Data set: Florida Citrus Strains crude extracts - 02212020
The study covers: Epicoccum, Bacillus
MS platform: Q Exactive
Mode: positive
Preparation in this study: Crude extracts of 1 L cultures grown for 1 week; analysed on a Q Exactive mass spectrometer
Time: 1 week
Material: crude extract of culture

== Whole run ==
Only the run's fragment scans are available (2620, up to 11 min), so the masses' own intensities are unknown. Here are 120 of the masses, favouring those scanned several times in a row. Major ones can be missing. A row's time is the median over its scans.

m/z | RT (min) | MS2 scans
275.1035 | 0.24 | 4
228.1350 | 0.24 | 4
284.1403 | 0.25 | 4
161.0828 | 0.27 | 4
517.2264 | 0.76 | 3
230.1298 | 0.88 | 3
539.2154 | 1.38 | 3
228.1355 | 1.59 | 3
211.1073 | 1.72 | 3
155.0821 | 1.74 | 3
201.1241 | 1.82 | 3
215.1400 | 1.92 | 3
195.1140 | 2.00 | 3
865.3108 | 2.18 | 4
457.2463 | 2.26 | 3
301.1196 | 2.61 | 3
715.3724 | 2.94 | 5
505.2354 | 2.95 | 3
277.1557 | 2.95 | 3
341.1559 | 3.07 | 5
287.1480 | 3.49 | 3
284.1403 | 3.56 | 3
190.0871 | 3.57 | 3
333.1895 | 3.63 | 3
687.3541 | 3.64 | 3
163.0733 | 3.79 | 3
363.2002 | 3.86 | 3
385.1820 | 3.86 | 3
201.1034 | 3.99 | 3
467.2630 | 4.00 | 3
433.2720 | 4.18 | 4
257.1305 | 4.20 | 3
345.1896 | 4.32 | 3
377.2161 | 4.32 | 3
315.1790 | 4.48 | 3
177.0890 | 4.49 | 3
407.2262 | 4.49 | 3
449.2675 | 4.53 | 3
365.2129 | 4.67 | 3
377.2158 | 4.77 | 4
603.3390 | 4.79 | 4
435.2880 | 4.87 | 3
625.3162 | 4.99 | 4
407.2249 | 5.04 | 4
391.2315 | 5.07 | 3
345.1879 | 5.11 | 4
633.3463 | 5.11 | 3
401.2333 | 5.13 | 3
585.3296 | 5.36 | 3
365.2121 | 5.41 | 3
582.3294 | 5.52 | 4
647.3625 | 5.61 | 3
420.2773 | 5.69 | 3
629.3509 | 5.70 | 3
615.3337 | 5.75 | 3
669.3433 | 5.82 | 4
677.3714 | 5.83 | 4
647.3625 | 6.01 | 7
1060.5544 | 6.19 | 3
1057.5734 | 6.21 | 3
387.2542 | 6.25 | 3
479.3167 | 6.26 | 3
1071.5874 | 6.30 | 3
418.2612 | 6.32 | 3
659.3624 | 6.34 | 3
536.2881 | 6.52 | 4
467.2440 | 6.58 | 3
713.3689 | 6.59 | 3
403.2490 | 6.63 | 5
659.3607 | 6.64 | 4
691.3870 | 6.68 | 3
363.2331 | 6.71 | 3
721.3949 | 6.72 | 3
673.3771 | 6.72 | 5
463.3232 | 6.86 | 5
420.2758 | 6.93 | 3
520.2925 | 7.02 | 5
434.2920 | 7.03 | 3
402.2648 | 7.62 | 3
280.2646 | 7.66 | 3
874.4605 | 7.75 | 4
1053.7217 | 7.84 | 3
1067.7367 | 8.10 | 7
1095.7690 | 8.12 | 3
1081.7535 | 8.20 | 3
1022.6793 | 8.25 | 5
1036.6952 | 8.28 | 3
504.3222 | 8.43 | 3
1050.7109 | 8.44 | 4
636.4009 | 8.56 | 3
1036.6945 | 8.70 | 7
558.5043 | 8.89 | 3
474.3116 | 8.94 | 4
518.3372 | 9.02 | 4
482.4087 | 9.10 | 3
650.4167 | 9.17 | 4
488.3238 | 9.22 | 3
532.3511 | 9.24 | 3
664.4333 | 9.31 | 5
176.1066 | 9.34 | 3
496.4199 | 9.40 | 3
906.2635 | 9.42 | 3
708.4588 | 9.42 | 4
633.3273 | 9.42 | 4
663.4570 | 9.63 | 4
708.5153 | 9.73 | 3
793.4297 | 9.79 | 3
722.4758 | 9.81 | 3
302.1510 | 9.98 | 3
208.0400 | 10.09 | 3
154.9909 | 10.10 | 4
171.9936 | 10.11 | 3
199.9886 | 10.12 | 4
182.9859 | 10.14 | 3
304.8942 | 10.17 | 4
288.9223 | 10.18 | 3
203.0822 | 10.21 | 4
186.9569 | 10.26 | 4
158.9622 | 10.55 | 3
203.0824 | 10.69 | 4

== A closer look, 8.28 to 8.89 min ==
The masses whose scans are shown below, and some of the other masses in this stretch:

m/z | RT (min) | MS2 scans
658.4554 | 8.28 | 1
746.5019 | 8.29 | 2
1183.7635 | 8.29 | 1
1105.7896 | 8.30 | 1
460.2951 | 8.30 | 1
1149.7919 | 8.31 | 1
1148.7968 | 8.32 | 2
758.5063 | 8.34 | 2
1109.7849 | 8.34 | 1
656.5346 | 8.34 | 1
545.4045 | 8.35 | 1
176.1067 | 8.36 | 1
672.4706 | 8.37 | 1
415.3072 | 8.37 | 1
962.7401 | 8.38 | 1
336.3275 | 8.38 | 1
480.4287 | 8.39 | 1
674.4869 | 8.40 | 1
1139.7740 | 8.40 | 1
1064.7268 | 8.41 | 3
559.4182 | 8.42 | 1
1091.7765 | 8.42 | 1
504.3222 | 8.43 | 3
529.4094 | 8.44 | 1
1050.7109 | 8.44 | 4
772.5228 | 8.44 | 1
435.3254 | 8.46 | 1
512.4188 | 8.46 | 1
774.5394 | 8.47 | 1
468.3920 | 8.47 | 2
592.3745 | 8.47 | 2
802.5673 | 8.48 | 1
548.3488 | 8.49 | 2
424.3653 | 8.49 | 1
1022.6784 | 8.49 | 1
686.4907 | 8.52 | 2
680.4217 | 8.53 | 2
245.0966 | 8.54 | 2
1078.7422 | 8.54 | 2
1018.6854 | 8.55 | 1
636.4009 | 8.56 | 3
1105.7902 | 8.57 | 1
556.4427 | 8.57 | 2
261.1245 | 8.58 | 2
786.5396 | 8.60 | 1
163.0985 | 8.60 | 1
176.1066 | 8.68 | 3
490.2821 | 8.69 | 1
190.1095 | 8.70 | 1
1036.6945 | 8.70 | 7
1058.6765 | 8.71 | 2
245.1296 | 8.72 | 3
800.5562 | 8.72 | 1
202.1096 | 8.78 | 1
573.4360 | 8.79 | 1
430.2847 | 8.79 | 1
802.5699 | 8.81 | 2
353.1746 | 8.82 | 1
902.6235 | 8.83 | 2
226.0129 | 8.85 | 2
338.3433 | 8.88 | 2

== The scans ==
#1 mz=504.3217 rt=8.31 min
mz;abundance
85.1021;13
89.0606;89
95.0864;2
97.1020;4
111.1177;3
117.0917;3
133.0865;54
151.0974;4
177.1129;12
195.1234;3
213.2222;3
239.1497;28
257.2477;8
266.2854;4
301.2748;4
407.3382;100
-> Tentatively C12-alkyl-5-ethoxy-sulfate, CCCCCCCCCCCCOCCOCCOCCOCCOCCOS(=O)(=O)O or a related isomer (C22H46O9S, [M+NH4]+). Estimated probability 0.58. Likely class: Organic sulfuric acids and derivatives.
Peaks: m/z 407.3382 C22H47O6+ (H3NO3S lost); m/z 257.2477 C16H33O2+; m/z 239.1497 C10H23O6+; m/z 177.1129 C8H17O4+; m/z 151.0974 C6H15O4+; m/z 133.0865 C6H13O3+; m/z 89.0606 C4H9O2+; m/z 85.1021 C6H13+

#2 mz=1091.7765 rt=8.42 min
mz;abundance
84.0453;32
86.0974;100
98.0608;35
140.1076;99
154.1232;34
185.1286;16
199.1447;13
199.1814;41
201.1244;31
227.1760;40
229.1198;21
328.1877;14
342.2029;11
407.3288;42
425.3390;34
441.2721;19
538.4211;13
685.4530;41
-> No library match. Formula: undetermined. Fragments with one fitting formula: 154.1232 C9H16NO+, 140.1076 C8H14NO+, 98.0608 C5H8NO+, 86.0974 C5H12N+, 84.0453 C4H6NO+. Often a marker: 86.0974 (leucine or isoleucine immonium), 84.0453 (glutamate or glutamine fragment); isomers are possible.

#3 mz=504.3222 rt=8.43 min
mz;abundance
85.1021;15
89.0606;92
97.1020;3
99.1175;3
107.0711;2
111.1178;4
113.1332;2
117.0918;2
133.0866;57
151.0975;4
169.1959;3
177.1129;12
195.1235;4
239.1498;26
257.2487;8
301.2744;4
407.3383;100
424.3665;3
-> Tentatively C12-alkyl-5-ethoxy-sulfate, CCCCCCCCCCCCOCCOCCOCCOCCOCCOS(=O)(=O)O or a related isomer (C22H46O9S, [M+NH4]+). Estimated probability 0.58. Likely class: Organic sulfuric acids and derivatives.
Peaks: m/z 407.3383 C22H47O6+ (H3NO3S lost); m/z 257.2487 C16H33O2+; m/z 239.1498 C10H23O6+; m/z 177.1129 C8H17O4+; m/z 151.0975 C6H15O4+; m/z 133.0866 C6H13O3+; m/z 89.0606 C4H9O2+; m/z 85.1021 C6H13+

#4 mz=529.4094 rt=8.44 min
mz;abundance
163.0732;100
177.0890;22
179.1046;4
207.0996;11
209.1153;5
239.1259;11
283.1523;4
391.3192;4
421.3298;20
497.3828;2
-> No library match. Formula: undetermined.

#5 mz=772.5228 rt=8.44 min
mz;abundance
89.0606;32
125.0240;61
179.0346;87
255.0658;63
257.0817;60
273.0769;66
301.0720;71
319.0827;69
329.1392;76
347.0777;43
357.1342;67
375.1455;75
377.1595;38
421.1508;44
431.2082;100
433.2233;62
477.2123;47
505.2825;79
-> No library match. Formula: undetermined. Fragments with one fitting formula: 125.0240 C6H5O3+, 89.0606 C4H9O2+. Often a marker: 89.0606 (polyethylene glycol unit); isomers are possible.

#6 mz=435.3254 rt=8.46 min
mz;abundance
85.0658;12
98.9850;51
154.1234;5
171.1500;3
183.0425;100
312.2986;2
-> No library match. Candidate ion formulas, none certain: C23H48O5P+ 0.42. Fragments with one fitting formula: 85.0658 C5H9O+.

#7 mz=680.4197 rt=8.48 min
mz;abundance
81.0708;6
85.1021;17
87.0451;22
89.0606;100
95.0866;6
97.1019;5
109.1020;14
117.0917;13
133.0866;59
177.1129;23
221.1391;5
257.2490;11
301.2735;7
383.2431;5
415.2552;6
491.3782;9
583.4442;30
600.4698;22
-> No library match. Formula: undetermined. Fragments with one fitting formula: 133.0866 C6H13O3+, 117.0917 C6H13O2+, 109.1020 C8H13+, 97.1019 C7H13+, 95.0866 C7H11+, 89.0606 C4H9O2+, 87.0451 C4H7O2+, 85.1021 C6H13+, 81.0708 C6H9+. Often a marker: 133.0866 (polyethylene glycol unit), 89.0606 (polyethylene glycol unit); isomers are possible.

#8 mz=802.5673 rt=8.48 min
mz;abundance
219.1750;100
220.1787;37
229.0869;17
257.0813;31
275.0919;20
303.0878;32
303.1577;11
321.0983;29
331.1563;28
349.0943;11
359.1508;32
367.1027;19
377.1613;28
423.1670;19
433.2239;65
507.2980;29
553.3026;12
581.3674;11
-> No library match. Formula: undetermined.

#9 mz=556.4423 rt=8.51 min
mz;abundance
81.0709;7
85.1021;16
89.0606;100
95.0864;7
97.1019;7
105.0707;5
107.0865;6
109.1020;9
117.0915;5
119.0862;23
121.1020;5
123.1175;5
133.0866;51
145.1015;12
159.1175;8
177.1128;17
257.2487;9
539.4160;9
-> Tentatively Octaethylene glycol monododecyl ether, CCCCCCCCCCCCOCCOCCOCCOCCOCCOCCOCCOCCO or a related isomer (C28H58O9, [M+NH4]+). Estimated probability 0.52. Likely class: Organooxygen compounds.
Structure candidates for C28H58O9 [M+NH4]+, most likely first: Octaethylene glycol monododecyl ether, CCCCCCCCCCCCOCCOCCOCCOCCOCCOCCOCCOCCO: 33%; none of these: 67%
Peaks: m/z 539.4160 C28H59O9+ (NH3 lost); m/z 257.2487 C16H33O2+; m/z 177.1128 C8H17O4+; m/z 159.1175 C12H15+; m/z 145.1015 C11H13+; m/z 133.0866 C6H13O3+; m/z 123.1175 C9H15+; m/z 121.1020 C9H13+; m/z 119.0862 C9H11+; m/z 117.0915 C6H13O2+; m/z 109.1020 C8H13+; m/z 107.0865 C8H11+; m/z 105.0707 C8H9+; m/z 97.1019 C7H13+; m/z 95.0864 C7H11+; m/z 89.0606 C4H9O2+; m/z 85.1021 C6H13+; m/z 81.0709 C6H9+

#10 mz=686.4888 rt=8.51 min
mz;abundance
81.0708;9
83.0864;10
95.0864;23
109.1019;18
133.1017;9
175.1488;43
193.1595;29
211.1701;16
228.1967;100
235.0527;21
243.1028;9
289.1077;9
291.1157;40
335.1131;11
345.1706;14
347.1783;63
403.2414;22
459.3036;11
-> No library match. Formula: undetermined. Fragments with one fitting formula: 133.1017 C10H13+, 109.1019 C8H13+, 95.0864 C7H11+, 83.0864 C6H11+, 81.0708 C6H9+.

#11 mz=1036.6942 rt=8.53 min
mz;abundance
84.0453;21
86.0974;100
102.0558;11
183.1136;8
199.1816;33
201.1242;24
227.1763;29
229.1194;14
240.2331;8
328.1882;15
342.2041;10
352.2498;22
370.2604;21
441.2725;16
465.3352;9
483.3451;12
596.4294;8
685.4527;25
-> Ion C53H94N7O13+, likely [M+H]+ of C53H93N7O13; structure open. Estimated probability 0.98. Likely class: Peptidomimetics.
Structure candidates for C53H93N7O13 [M+H]+, most likely first: CCCCCCCCCCCCC1CC(=O)NC(CCC(=O)O)C(=O)NC(CC(C)C)C(=O)NC(CC(C)C)C(=O)NC(C(C)C)C(=O)NC(CC(=O)O)C(=O)NC(CC(C)C)C(=O)NC(CC(C)C)C(=O)O1: 7%; Surfactin C, CC(C)CCCCCCCCCC1CC(O)=NC(CCC(=O)O)C(O)=NC(CC(C)C)C(O)=NC(CC(C)C)C(O)=NC(C(C)C)C(O)=NC(CC(=O)O)C(O)=NC(CC(C)C)C(O)=NC(CC(C)C)C(=O)O1: 6%; CC(C)CCCCCCCCCCC1OC(=O)C(CC(C)C)NC(=O)C(CC(C)C)NC(=O)C(CC(=O)O)NC(=O)C(C(C)C)NC(=O)C(CC(C)C)NC(=O)C(CC(C)C)NC(=O)C(CCC(=O)O)NC1=O: 4%; none of these: 83%
Peaks: m/z 328.1882 C15H26N3O5+; m/z 240.2331 C15H30NO+; m/z 229.1194 C10H17N2O4+; m/z 227.1763 C12H23N2O2+; m/z 201.1242 C9H17N2O3+; m/z 199.1816 C11H23N2O+; m/z 183.1136 C9H15N2O2+; m/z 102.0558 C4H8NO2+; m/z 86.0974 C5H12N+; m/z 84.0453 C4H6NO+

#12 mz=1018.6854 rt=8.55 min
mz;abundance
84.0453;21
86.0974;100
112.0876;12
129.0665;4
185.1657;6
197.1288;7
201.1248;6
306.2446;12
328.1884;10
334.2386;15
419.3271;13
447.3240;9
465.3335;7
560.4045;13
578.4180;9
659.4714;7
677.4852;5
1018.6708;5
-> Best ion formula, uncertain: C53H92N7O12+. Estimated probability 0.84. Likely class: Peptidomimetics.
Peaks: m/z 578.4180 C32H56N3O6+; m/z 560.4045 C27H54N5O7+; m/z 465.3335 C26H45N2O5+; m/z 334.2386 C20H32NO3+; m/z 306.2446 C19H32NO2+; m/z 201.1248 C9H17N2O3+; m/z 197.1288 C10H17N2O2+; m/z 185.1657 C10H21N2O+; m/z 129.0665 C5H9N2O2+; m/z 112.0876 C5H10N3+; m/z 86.0974 C5H12N+; m/z 84.0453 C4H6NO+

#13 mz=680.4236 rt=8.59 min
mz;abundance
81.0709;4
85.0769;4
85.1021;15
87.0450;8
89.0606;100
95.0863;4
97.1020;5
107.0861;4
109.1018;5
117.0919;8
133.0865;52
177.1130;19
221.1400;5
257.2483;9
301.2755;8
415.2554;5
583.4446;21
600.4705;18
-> Ion C30H66NO13S+, likely [M+NH4]+ of C30H62O13S; structure open. Estimated probability 0.93. Likely class: Organic sulfuric acids and derivatives.
Structure candidates for C30H62O13S [M+NH4]+, most likely first: CCCCCCCCCCCCOCCOCCOCCOCCOCCOCCOCCOCCOCCOS(=O)(=O)O: 57%; none of these: 43%
Peaks: m/z 583.4446 C30H63O10+ (H3NO3S lost); m/z 415.2554 C18H39O10+; m/z 301.2755 C18H37O3+; m/z 257.2483 C16H33O2+; m/z 221.1400 C10H21O5+; m/z 177.1130 C8H17O4+; m/z 133.0865 C6H13O3+; m/z 117.0919 C6H13O2+; m/z 109.1018 C8H13+; m/z 97.1020 C7H13+; m/z 95.0863 C7H11+; m/z 89.0606 C4H9O2+; m/z 87.0450 C4H7O2+; m/z 85.1021 C6H13+; m/z 81.0709 C6H9+

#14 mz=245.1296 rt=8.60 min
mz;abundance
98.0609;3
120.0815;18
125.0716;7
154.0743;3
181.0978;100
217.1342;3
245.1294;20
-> The ion is C14H17N2O2+. Estimated probability 1.00. Likely class: Carboxylic acids and derivatives.
Peaks: m/z 245.1294 precursor; m/z 181.0978 C9H13N2O2+ (C5H4 lost); m/z 125.0716 C6H9N2O+ (C8H8O lost); m/z 120.0815 C8H10N+ (C6H7NO2 lost)

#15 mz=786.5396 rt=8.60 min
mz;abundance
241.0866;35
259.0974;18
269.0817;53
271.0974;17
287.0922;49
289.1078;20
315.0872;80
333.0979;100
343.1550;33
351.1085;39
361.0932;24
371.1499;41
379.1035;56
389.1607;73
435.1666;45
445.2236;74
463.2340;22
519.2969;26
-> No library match. Formula: undetermined.

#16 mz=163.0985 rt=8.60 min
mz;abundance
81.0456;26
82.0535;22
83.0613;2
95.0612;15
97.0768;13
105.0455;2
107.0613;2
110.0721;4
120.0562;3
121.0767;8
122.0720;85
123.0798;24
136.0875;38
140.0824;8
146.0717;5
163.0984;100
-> The ion is C8H11N4+. Estimated probability 1.00.
Peaks: m/z 163.0984 precursor; m/z 146.0717 C8H8N3+ (NH3 lost); m/z 136.0875 C7H10N3+ (HCN lost); m/z 123.0798 C6H9N3+•; m/z 122.0720 C6H8N3+ (C2H3N lost); m/z 121.0767 C7H9N2+ (CH2N2 lost); m/z 110.0721 C5H8N3+ (C3H3N lost); m/z 97.0768 C5H9N2+ (C3H2N2 lost); m/z 95.0612 C5H7N2+ (C3H4N2 lost); m/z 81.0456 C4H5N2+ (C4H6N2 lost)

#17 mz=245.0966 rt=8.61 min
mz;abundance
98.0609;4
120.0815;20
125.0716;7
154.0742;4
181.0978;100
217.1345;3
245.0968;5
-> Ion C10H17N2O3S+, likely [M+H]+ of C10H16N2O3S; structure open. Estimated probability 0.96. Likely class: Carboxylic acids and derivatives.
Structure candidates for C10H16N2O3S [M+H]+, most likely first: Cyclo(L-Pro-OMet), C[S+]([O-])CCC1NC(=O)C2CCCN2C1=O: 40%; none of these: 60%
Peaks: m/z 245.0968 precursor; m/z 181.0978 C9H13N2O2+ (CH4OS lost); m/z 125.0716 C6H9N2O+ (C4H8O2S lost); m/z 120.0815 C8H10N+ (C2H7NO3S lost)

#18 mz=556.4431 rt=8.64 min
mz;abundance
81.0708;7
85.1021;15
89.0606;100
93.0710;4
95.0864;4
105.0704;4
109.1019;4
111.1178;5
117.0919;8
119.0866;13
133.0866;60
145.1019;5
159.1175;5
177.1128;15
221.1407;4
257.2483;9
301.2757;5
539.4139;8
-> The ion is C28H62NO9+. Estimated probability 1.00. Likely class: Organooxygen compounds.
Peaks: m/z 301.2757 C18H37O3+; m/z 257.2483 C16H33O2+; m/z 177.1128 C8H17O4+; m/z 159.1175 C12H15+; m/z 145.1019 C11H13+; m/z 133.0866 C6H13O3+; m/z 119.0866 C9H11+; m/z 117.0919 C6H13O2+; m/z 111.1178 C8H15+; m/z 109.1019 C8H13+; m/z 105.0704 C8H9+; m/z 95.0864 C7H11+; m/z 93.0710 C7H9+; m/z 89.0606 C4H9O2+; m/z 85.1021 C6H13+; m/z 81.0708 C6H9+

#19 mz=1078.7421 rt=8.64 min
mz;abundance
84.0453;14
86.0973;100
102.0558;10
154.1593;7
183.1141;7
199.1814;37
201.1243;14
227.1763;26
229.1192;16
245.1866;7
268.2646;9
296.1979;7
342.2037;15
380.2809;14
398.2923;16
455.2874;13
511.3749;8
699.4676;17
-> Tentatively pumilacidin C, CCC(C)C1NC(=O)C(CC(C)C)NC(=O)C(CC(=O)O)NC(=O)C(CC(C)C)NC(=O)C(CC(C)C)NC(=O)C(CC(C)C)NC(=O)C(CCC(=O)O)NC(=O)CC(CCCCCCCCCCCC(C)C)OC1=O or a related isomer (C56H99N7O13, [M+H]+). Estimated probability 0.51. Likely class: Peptidomimetics.
Structure candidates for C56H99N7O13 [M+H]+, most likely first: pumilacidin C, CCC(C)C1NC(=O)C(CC(C)C)NC(=O)C(CC(=O)O)NC(=O)C(CC(C)C)NC(=O)C(CC(C)C)NC(=O)C(CC(C)C)NC(=O)C(CCC(=O)O)NC(=O)CC(CCCCCCCCCCCC(C)C)OC1=O: 29%; none of these: 71%
Peaks: m/z 380.2809 C22H38NO4+; m/z 342.2037 C16H28N3O5+; m/z 296.1979 C15H26N3O3+; m/z 268.2646 C17H34NO+; m/z 245.1866 C12H25N2O3+; m/z 229.1192 C10H17N2O4+; m/z 227.1763 C12H23N2O2+; m/z 201.1243 C9H17N2O3+; m/z 199.1814 C11H23N2O+; m/z 183.1141 C9H15N2O2+; m/z 154.1593 C10H20N+; m/z 102.0558 C4H8NO2+; m/z 86.0973 C5H12N+; m/z 84.0453 C4H6NO+

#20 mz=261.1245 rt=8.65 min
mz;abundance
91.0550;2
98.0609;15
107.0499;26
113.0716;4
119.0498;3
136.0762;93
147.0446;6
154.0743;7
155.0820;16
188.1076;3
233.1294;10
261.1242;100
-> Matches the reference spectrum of cyclo(tyrosyl-prolyl). Formula C14H16N2O3, ion [M+H]+, structure C(c1ccc(O)cc1)C1NC(=O)C2CCCN2C1=O. Belongs to Carboxylic acids and derivatives.
Peaks: m/z 261.1242 precursor; m/z 233.1294 C13H17N2O2+ (CO lost); m/z 188.1076 C12H14NO+ (C2H3NO2 lost); m/z 155.0820 C7H11N2O2+ from *C1NC(=O)C2CCCN2C1=O; m/z 147.0446 C9H7O2+ (C5H10N2O lost); m/z 136.0762 C8H10NO+ tyrosine immonium; m/z 119.0498 C8H7O+ (C6H10N2O2 lost); m/z 113.0716 C5H9N2O+ (C9H8O2 lost); m/z 107.0499 C7H7O+ hydroxybenzyl; m/z 98.0609 C5H8NO+ (C9H9NO2 lost)

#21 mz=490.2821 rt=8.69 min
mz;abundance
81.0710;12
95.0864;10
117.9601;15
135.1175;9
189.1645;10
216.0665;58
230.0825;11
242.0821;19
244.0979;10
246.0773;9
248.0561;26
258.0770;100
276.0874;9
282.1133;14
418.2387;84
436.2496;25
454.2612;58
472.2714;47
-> The ion is C27H40NO7+. Estimated probability 0.99.
Peaks: m/z 472.2714 C27H38NO6+ (H2O lost); m/z 454.2612 C27H36NO5+ (2 H2O lost); m/z 436.2496 C27H34NO4+ (3 H2O lost); m/z 418.2387 C27H32NO3+; m/z 276.0874 C14H14NO5+; m/z 258.0770 C14H12NO4+; m/z 248.0561 C12H10NO5+; m/z 246.0773 C13H12NO4+; m/z 244.0979 C14H14NO3+; m/z 242.0821 C14H12NO3+; m/z 230.0825 C13H12NO3+; m/z 216.0665 C12H10NO3+; m/z 189.1645 C14H21+; m/z 135.1175 C10H15+; m/z 95.0864 C7H11+; m/z 81.0710 C6H9+

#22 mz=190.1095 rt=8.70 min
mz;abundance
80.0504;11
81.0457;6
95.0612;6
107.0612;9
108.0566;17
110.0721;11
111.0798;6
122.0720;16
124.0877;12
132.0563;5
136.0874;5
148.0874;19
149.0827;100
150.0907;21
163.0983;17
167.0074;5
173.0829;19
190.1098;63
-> The ion is C9H12N5+. Estimated probability 0.99.
Peaks: m/z 190.1098 precursor; m/z 173.0829 C9H9N4+ (NH3 lost); m/z 163.0983 C8H11N4+ (HCN lost); m/z 150.0907 C7H10N4+•; m/z 149.0827 C7H9N4+ (C2H3N lost); m/z 148.0874 C8H10N3+ (CH2N2 lost); m/z 136.0874 C7H10N3+ (C2H2N2 lost); m/z 132.0563 C7H6N3+ (C2H6N2 lost); m/z 124.0877 C6H10N3+ (C3H2N2 lost); m/z 122.0720 C6H8N3+ (C3H4N2 lost); m/z 110.0721 C5H8N3+ (C4H4N2 lost); m/z 108.0566 C5H6N3+ (C4H6N2 lost); m/z 107.0612 C6H7N2+ (C3H5N3 lost); m/z 95.0612 C5H7N2+ (C4H5N3 lost); m/z 81.0457 C4H5N2+ (C5H7N3 lost); m/z 80.0504 C5H6N+ (C4H6N4 lost)

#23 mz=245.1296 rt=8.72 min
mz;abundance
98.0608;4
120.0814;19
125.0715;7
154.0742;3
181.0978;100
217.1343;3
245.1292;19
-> The ion is C14H17N2O2+. Estimated probability 1.00. Likely class: Carboxylic acids and derivatives.
Peaks: m/z 245.1292 precursor; m/z 181.0978 C9H13N2O2+ (C5H4 lost); m/z 125.0715 C6H9N2O+ (C8H8O lost); m/z 120.0814 C8H10N+ (C6H7NO2 lost)

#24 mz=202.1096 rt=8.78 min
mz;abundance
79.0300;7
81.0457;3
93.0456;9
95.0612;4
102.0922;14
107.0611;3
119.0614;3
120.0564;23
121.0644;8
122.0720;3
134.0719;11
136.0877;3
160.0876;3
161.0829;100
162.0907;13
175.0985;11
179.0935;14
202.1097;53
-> The ion is C10H12N5+. Estimated probability 0.99.
Peaks: m/z 202.1097 precursor; m/z 175.0985 C9H11N4+ (HCN lost); m/z 162.0907 C8H10N4+•; m/z 161.0829 C8H9N4+ (C2H3N lost); m/z 134.0719 C7H8N3+ (C3H4N2 lost); m/z 120.0564 C6H6N3+ (C4H6N2 lost); m/z 95.0612 C5H7N2+ (C5H5N3 lost); m/z 93.0456 C5H5N2+ (C5H7N3 lost); m/z 79.0300 C4H3N2+ (C6H9N3 lost)

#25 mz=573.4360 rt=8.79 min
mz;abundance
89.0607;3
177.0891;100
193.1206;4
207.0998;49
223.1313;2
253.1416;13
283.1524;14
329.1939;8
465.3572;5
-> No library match. Candidate ion formulas, none certain: C30H62NaO8+ 0.47.

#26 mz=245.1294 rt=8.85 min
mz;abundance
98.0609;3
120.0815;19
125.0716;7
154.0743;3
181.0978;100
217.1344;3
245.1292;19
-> The ion is C14H17N2O2+. Estimated probability 1.00. Likely class: Carboxylic acids and derivatives.
Peaks: m/z 245.1292 precursor; m/z 181.0978 C9H13N2O2+ (C5H4 lost); m/z 125.0716 C6H9N2O+ (C8H8O lost); m/z 120.0815 C8H10N+ (C6H7NO2 lost)

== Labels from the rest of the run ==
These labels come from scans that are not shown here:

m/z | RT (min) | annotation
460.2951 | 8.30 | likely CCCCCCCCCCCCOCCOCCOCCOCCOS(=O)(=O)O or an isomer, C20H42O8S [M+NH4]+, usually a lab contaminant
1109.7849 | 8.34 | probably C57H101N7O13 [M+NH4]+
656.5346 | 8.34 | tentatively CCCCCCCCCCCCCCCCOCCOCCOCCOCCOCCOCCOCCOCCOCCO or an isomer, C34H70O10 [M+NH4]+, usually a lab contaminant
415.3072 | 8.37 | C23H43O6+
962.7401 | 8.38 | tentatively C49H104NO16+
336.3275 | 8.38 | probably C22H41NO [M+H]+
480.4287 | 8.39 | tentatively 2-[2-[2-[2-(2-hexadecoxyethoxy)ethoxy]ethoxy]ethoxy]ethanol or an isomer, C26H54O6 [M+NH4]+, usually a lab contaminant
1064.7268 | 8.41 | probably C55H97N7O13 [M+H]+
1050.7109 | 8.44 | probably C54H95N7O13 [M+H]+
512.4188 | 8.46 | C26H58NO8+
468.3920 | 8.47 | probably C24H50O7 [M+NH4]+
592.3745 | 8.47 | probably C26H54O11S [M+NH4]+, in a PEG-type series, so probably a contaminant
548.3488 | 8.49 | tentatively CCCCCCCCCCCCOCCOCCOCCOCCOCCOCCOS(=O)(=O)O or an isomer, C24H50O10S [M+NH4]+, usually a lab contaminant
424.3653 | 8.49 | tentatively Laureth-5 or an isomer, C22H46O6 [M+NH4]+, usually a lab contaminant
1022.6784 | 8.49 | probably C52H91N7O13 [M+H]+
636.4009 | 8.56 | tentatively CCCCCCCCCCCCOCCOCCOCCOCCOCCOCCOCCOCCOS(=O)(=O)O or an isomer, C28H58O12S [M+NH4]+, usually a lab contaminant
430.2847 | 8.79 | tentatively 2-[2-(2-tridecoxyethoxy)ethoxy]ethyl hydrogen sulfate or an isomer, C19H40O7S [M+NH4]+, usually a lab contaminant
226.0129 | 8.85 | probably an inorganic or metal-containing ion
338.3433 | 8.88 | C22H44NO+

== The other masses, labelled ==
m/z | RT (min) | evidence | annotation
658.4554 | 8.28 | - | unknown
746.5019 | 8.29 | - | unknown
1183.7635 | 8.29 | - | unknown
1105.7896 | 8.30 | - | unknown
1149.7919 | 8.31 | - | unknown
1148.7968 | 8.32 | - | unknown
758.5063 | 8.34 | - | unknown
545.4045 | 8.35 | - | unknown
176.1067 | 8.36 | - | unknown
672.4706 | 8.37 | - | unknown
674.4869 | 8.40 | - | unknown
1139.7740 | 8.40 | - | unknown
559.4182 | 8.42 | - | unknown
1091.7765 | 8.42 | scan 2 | unknown
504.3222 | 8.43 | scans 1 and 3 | tentatively C12-alkyl-5-ethoxy-sulfate or an isomer, C22H46O9S [M+NH4]+, usually a lab contaminant
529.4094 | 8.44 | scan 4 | unknown
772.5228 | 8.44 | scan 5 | unknown
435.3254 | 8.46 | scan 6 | unknown
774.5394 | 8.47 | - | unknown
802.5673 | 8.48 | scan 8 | unknown
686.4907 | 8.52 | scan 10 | unknown
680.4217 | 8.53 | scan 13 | probably C30H62O13S [M+NH4]+
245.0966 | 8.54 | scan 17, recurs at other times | probably C10H16N2O3S [M+H]+ (perhaps background, or a peak's tail)
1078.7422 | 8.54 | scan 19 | tentatively pumilacidin C or an isomer, C56H99N7O13 [M+H]+
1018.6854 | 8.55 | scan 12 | tentatively C53H92N7O12+
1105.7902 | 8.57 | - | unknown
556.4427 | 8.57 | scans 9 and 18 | tentatively Octaethylene glycol monododecyl ether or an isomer, C28H58O9 [M+NH4]+, usually a lab contaminant
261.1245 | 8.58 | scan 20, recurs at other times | putatively cyclo(tyrosyl-prolyl), C14H16N2O3 [M+H]+ (perhaps background, or a peak's tail)
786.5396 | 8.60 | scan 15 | unknown
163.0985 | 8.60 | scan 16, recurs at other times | C8H11N4+ (perhaps background, or a peak's tail)
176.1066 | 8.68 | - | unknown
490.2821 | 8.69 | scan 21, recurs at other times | C27H40NO7+ (perhaps background, or a peak's tail)
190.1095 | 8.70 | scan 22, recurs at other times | C9H12N5+ (perhaps background, or a peak's tail)
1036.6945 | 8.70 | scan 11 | probably C53H93N7O13 [M+H]+
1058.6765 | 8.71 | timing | probably [M+Na]+ of the molecule that gives 1036.6945 (C53H93N7O13)
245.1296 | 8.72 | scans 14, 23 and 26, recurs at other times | C14H17N2O2+ (perhaps background, or a peak's tail)
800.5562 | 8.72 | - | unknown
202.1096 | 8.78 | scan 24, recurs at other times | C10H12N5+ (perhaps background, or a peak's tail)
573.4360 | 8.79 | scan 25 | unknown
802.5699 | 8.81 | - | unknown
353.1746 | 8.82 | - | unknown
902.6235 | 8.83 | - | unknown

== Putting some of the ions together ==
- At 8.70 min, 2 masses probably come from one molecule, C53H93N7O13: 1036.6945 [M+H]+ and 1058.6765 [M+Na]+.